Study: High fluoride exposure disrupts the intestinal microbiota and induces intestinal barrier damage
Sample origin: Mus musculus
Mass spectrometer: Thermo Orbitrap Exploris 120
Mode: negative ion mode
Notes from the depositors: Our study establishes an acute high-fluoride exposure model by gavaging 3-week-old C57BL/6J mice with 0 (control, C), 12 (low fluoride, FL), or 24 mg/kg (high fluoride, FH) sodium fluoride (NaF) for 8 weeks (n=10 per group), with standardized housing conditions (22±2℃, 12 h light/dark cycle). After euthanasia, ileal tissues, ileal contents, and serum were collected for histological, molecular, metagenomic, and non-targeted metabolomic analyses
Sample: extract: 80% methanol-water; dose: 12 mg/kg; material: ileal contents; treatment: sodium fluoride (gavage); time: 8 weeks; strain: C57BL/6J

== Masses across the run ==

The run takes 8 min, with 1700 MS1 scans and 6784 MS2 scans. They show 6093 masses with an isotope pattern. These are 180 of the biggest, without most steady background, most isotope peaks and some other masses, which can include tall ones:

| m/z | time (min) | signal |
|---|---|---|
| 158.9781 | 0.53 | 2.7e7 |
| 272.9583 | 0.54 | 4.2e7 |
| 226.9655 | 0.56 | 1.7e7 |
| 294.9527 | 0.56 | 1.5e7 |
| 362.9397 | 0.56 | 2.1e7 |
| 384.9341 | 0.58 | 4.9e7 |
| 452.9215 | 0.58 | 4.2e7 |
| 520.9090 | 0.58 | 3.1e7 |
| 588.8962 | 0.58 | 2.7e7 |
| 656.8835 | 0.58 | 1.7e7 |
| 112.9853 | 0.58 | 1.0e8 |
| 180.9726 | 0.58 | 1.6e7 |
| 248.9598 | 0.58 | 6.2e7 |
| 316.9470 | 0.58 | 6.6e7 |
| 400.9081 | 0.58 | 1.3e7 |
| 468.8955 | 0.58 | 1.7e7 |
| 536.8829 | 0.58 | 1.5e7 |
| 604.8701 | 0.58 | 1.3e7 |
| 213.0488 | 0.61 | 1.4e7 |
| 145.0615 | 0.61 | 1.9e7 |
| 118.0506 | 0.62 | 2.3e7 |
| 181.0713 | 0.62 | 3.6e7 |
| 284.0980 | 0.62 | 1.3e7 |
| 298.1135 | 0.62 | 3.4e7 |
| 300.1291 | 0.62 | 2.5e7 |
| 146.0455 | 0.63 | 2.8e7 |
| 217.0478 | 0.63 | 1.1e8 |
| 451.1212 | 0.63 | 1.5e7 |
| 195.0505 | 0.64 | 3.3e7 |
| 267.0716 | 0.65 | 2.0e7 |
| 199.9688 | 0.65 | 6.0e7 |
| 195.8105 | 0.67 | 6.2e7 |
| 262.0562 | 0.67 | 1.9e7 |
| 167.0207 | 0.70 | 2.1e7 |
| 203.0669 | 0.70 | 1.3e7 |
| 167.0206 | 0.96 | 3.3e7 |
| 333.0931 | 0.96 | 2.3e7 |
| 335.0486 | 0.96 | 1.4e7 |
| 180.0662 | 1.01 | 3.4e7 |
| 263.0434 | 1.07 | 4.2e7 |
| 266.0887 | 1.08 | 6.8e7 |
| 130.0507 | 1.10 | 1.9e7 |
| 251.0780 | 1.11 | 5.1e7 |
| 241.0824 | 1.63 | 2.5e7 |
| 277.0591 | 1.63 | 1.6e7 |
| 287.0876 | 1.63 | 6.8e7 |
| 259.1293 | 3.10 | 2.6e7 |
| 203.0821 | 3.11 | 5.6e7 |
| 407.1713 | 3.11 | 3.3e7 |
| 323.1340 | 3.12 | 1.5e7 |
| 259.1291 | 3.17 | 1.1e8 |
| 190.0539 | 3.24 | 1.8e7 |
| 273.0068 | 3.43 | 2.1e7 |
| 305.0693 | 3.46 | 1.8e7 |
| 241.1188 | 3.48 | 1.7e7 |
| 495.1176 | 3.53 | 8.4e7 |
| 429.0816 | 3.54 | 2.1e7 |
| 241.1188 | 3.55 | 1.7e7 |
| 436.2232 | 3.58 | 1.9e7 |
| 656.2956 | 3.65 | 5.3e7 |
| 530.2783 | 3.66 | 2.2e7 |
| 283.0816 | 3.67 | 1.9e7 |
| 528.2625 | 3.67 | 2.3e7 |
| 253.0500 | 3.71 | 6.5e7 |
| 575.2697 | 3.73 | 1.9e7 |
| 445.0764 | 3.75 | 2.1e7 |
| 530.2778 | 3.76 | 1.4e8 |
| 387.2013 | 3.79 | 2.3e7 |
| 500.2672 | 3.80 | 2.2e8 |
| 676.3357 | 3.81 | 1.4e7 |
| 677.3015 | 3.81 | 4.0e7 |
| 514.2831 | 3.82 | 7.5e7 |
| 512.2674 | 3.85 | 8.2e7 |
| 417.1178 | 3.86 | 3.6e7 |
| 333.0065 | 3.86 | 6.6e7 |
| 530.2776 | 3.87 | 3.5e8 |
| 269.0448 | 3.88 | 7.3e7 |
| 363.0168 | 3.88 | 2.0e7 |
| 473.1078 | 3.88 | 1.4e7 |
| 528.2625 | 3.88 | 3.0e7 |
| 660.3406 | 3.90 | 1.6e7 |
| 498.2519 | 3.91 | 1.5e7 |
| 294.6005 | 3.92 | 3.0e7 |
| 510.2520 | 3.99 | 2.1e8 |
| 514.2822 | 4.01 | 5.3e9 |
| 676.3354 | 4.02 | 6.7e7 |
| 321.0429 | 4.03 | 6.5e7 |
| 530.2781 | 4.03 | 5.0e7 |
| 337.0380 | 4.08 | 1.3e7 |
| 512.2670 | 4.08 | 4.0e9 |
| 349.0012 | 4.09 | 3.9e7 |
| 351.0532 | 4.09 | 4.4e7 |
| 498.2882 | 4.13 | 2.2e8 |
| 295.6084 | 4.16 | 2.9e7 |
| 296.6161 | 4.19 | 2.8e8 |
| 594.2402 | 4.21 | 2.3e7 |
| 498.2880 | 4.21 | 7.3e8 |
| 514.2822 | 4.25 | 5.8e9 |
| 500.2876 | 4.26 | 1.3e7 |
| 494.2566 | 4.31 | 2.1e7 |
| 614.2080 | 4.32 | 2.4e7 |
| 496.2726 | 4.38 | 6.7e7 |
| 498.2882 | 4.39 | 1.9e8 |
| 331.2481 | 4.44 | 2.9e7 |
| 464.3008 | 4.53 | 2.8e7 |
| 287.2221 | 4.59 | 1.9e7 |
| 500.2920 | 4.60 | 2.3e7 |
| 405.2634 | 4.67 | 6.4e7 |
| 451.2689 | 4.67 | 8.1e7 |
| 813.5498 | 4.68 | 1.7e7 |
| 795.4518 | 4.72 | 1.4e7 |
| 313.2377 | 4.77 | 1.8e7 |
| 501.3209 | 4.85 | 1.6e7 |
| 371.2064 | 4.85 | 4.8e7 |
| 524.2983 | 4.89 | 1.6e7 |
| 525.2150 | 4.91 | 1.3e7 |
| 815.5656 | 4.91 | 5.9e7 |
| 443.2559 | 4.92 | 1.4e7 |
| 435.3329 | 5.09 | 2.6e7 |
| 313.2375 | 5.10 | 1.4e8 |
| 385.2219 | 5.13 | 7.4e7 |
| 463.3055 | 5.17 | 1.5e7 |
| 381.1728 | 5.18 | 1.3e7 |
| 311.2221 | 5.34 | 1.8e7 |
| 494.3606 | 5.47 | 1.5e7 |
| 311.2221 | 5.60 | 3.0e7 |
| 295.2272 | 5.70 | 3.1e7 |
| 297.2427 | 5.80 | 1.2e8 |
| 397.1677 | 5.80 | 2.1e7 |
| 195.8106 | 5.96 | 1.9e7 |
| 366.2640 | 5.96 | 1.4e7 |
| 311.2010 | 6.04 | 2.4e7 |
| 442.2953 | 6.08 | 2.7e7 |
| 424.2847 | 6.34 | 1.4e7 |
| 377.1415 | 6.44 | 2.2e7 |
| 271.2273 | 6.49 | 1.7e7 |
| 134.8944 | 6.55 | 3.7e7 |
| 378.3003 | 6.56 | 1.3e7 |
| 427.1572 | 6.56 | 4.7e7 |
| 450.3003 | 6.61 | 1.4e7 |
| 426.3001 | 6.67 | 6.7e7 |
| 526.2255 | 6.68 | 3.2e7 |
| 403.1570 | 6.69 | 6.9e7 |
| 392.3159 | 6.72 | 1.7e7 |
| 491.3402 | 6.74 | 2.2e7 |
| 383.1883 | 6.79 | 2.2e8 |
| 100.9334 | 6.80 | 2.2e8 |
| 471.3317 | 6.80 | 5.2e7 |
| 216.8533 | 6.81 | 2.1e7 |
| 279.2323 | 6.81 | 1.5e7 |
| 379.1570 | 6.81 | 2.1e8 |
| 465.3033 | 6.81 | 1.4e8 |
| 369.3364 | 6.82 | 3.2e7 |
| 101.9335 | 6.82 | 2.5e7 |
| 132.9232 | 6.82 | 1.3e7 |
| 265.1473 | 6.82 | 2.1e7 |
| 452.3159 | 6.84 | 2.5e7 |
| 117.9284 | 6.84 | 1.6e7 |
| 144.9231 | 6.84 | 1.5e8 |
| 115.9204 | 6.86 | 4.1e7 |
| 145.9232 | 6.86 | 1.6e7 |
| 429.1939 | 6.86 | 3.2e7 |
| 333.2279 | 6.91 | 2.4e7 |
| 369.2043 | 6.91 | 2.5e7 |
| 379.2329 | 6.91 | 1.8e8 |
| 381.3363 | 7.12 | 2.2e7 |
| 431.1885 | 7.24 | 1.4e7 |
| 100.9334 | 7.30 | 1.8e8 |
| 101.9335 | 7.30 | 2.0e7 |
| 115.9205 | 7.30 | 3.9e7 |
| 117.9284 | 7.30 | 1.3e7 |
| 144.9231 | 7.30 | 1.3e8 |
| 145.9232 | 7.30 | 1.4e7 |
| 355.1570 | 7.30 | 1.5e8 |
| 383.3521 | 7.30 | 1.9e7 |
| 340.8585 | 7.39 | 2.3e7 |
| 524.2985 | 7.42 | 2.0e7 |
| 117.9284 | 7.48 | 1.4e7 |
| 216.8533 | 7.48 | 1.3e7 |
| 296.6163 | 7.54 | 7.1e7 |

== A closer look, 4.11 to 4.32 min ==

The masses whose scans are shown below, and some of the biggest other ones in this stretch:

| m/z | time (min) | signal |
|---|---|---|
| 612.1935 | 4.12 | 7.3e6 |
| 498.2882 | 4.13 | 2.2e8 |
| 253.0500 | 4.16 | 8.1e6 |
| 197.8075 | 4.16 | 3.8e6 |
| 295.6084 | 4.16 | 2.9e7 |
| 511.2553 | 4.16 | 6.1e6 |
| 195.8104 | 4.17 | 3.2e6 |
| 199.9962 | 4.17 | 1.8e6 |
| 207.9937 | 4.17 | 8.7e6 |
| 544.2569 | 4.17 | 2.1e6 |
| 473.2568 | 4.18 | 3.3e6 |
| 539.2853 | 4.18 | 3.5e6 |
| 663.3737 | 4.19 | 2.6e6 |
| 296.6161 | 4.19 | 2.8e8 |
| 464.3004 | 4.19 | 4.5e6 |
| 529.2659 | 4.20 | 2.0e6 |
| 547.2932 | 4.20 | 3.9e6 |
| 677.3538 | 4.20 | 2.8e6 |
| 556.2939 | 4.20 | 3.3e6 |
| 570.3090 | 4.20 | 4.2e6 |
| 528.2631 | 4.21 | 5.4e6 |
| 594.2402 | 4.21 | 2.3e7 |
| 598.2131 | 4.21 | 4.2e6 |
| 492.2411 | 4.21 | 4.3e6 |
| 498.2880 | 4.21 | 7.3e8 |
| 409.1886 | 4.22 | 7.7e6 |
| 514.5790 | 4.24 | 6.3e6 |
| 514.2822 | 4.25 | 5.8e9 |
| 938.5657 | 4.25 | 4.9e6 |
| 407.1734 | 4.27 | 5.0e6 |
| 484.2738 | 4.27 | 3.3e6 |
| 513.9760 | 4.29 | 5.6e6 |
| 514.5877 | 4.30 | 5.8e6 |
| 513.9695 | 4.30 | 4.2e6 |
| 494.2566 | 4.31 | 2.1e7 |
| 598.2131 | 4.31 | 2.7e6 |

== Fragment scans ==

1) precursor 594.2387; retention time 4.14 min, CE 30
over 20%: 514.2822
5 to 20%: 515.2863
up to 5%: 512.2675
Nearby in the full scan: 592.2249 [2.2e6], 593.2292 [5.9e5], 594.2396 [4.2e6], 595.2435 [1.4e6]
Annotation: C26H44NO10S2-; most likely C26H45NO10S2 as [M-H]-. No structure assigned. (p = 0.89). Class: Steroids and steroid derivatives.
Structure candidates for C26H45NO10S2 [M-H]-, most likely first:
  CC(CCC(=O)NCCS(=O)(=O)O)C1CCC2C3C(OS(=O)(=O)O)CC4CC(O)CCC4(C)C3CC(O)C12C: 12%
  CC(CCC(=O)NCCS(=O)(=O)O)C1CCC2C3C(OS(=O)(=O)O)C(O)C4CC(O)CCC4(C)C3CCC12C: 10%
  3-Sulfocholyltaurine, CC(CCC(=O)NCCS(=O)(=O)O)C1CCC2C3C(O)CC4CC(OS(=O)(=O)O)CCC4(C)C3CC(O)C12C: 10%
  not listed: 68%
Assigned peaks:
  514.2822: C26H44NO7S- loss of SO3

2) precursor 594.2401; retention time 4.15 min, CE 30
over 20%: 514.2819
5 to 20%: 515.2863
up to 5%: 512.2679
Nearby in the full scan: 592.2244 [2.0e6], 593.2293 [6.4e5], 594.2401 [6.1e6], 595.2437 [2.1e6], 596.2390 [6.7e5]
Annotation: C26H44NO10S2-; most likely C26H45NO10S2 as [M-H]-. No structure assigned. (p = 0.89). Class: Steroids and steroid derivatives.
Structure candidates for C26H45NO10S2 [M-H]-, most likely first:
  CC(CCC(=O)NCCS(=O)(=O)O)C1CCC2C3C(OS(=O)(=O)O)CC4CC(O)CCC4(C)C3CC(O)C12C: 12%
  CC(CCC(=O)NCCS(=O)(=O)O)C1CCC2C3C(OS(=O)(=O)O)C(O)C4CC(O)CCC4(C)C3CCC12C: 10%
  3-Sulfocholyltaurine, CC(CCC(=O)NCCS(=O)(=O)O)C1CCC2C3C(O)CC4CC(OS(=O)(=O)O)CCC4(C)C3CC(O)C12C: 10%
  not listed: 68%
Assigned peaks:
  514.2819: C26H44NO7S- loss of SO3

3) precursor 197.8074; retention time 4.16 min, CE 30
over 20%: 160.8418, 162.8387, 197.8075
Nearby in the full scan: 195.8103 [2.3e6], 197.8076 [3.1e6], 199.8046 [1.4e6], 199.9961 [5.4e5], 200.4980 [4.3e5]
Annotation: Likely inorganic or metal-containing ion. This scan alone may not settle the call. (p = 0.78)

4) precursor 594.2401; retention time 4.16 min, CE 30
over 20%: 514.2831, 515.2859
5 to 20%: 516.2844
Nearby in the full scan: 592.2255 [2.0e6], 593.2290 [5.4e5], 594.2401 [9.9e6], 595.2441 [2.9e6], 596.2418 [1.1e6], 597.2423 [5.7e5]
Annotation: Ion formula probably C26H44NO10S2-. (p = 0.59).
Assigned peaks:
  514.2831: C26H44NO7S- loss of SO3
  515.2859: C26H43O10- loss of HNS2

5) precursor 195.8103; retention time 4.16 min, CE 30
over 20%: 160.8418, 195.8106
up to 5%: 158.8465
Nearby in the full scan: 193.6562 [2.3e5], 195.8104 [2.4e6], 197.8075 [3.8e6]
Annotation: Likely inorganic or metal-containing ion. (p = 0.80)

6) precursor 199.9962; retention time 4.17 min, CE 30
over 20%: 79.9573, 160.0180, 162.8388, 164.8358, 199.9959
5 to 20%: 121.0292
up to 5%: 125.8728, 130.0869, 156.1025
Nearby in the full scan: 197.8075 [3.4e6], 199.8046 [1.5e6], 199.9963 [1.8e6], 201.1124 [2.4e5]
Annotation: Likely inorganic or metal-containing ion. This scan alone may not settle the call. (p = 0.78)

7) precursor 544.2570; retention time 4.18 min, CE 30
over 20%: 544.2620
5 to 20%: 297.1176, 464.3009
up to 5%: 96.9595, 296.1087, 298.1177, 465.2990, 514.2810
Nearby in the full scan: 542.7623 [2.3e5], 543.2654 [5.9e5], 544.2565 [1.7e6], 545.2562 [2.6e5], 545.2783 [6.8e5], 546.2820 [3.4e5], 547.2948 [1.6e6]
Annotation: Candidate ion formulas, none certain: C26H42NO9S- 0.57. If right, neutral C26H43NO9S, [M-H]-. Under C26H42NO9S-: peaks explained: 464.3009 C26H42NO6-, 297.1176 C11H21O9-, 96.9595 HO4S-. Mass differences fit SO3 to 464.3009.

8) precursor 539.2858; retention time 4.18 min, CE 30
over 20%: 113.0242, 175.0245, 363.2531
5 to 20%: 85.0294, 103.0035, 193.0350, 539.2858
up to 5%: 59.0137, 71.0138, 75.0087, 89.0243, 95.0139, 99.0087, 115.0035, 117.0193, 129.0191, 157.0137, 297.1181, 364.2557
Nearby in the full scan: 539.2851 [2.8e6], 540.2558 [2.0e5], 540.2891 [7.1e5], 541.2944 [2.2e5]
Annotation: Ion formula probably C28H43O10-. (p = 0.89).
Assigned peaks:
  59.0137: C2H3O2-
  85.0294: C4H5O2-
  99.0087: C4H3O3-
  103.0035: C3H3O4-
  113.0242: C5H5O3-
  175.0245: C6H7O6-
  193.0350: C6H9O7-
  363.2531: C22H35O4-
  539.2858: C28H43O10- (precursor)

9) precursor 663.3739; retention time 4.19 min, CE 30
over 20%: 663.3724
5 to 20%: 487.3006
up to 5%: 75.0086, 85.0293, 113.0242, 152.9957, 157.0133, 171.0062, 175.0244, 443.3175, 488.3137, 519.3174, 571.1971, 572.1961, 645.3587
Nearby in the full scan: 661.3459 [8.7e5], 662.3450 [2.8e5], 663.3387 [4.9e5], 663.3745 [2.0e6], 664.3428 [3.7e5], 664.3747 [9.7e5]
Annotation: Ion formula probably C36H55O11-. (p = 0.68).
Assigned peaks:
  75.0086: C2H3O3-
  85.0293: C4H5O2-
  113.0242: C5H5O3-
  157.0133: C6H5O5-
  175.0244: C6H7O6-
  519.3174: C26H47O10-
  663.3724: C36H55O11- (precursor)

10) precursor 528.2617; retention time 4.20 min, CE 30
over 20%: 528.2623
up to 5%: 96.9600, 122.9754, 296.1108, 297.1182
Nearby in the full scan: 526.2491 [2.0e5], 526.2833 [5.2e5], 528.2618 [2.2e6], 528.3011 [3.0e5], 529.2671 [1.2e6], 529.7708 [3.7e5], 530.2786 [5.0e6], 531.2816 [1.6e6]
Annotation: C26H42NO8S-; most likely C26H43NO8S as [M-H]-. No structure assigned. This scan alone may not settle the call. (p = 0.76).
Structure candidates for C26H43NO8S [M-H]-, most likely first:
  CC(C=CC(=O)NCCS(=O)(=O)O)C1CCC2C3C(O)C(O)C4CC(O)CCC4(C)C3CC(O)C12C: 26%
  CC(CCC(=O)NCCS(=O)(=O)O)C1CCC2C3C(O)C(O)C4CC(=O)CCC4(C)C3CC(O)C12C: 3%
  not listed: 71%
Assigned peaks:
  96.9600: HO4S-
  122.9754: C2H3O4S-
  528.2623: C26H42NO8S- (precursor)

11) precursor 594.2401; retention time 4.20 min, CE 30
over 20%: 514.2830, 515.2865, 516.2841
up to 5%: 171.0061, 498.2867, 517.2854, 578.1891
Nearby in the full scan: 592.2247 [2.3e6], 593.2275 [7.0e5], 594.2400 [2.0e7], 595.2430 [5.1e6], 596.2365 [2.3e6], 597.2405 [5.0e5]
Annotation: Ion formula probably C26H44NO10S2-.

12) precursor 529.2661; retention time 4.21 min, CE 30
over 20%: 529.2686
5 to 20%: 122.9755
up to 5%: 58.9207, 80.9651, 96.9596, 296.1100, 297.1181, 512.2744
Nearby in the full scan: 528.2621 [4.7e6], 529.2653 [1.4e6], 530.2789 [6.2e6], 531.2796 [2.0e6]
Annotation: Ion formula probably C26H42NO8S-. What was isolated is the M+1 isotope of that ion. (p = 0.68)

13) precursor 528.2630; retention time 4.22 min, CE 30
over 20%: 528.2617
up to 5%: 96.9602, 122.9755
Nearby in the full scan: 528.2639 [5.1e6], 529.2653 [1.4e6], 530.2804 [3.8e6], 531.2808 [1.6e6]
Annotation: C26H42NO8S-; most likely C26H43NO8S as [M-H]-. No structure assigned. (p = 0.76). Class: Steroids and steroid derivatives. This scan alone may not settle the call.
Structure candidates for C26H43NO8S [M-H]-, most likely first:
  CC(C=CC(=O)NCCS(=O)(=O)O)C1CCC2C3C(O)C(O)C4CC(O)CCC4(C)C3CC(O)C12C: 26%
  CC(CCC(=O)NCCS(=O)(=O)O)C1CCC2C3C(O)C(O)C4CC(=O)CCC4(C)C3CC(O)C12C: 3%
  not listed: 71%
Assigned peaks:
  96.9602: HO4S-
  122.9755: C2H3O4S-
  528.2617: C26H42NO8S- (precursor)

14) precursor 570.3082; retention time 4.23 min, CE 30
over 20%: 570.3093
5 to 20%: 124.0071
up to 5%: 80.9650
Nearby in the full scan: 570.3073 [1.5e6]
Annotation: C29H48NO8S-; most likely C29H49NO8S as [M-H]-. No structure assigned. This scan alone may not settle the call. (p = 0.79).
Assigned peaks:
  80.9650: HO3S-
  124.0071: C2H6NO3S-
  570.3093: C29H48NO8S- (precursor)

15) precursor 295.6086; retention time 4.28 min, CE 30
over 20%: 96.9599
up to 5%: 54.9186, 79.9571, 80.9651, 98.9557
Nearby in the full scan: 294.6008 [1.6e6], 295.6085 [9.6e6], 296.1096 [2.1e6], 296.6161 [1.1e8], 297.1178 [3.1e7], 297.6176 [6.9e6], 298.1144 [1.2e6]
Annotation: Likely inorganic or metal-containing ion. (p = 0.80)

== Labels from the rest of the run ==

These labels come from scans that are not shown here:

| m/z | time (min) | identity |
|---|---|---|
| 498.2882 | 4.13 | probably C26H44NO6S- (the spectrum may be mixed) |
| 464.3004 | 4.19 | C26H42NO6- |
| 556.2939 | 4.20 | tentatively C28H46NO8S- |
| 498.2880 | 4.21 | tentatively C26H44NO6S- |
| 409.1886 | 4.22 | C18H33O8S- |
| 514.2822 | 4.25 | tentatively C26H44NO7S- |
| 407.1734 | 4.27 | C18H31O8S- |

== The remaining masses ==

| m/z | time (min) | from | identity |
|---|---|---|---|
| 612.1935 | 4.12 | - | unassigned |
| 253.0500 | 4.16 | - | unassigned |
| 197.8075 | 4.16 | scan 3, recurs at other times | probably an inorganic or metal-containing ion (perhaps background, or a peak's tail) |
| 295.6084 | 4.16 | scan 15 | probably an inorganic or metal-containing ion |
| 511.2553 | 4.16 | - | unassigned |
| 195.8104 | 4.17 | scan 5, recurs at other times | probably an inorganic or metal-containing ion (perhaps background, or a peak's tail) |
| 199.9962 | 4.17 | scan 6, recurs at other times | probably an inorganic or metal-containing ion (perhaps background, or a peak's tail) |
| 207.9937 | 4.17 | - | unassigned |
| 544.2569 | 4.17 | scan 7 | unassigned |
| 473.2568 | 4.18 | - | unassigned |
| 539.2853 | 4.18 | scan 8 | tentatively C28H43O10- |
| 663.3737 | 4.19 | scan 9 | tentatively C36H55O11- |
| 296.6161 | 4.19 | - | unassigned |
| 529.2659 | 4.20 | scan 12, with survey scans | probably an isotope peak of 528.2631 |
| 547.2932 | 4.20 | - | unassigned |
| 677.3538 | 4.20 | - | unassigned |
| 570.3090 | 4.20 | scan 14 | probably C29H49NO8S [M-H]- |
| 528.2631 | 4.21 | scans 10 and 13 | probably C26H43NO8S [M-H]- |
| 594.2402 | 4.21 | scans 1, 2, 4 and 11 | probably C26H45NO10S2 [M-H]- |
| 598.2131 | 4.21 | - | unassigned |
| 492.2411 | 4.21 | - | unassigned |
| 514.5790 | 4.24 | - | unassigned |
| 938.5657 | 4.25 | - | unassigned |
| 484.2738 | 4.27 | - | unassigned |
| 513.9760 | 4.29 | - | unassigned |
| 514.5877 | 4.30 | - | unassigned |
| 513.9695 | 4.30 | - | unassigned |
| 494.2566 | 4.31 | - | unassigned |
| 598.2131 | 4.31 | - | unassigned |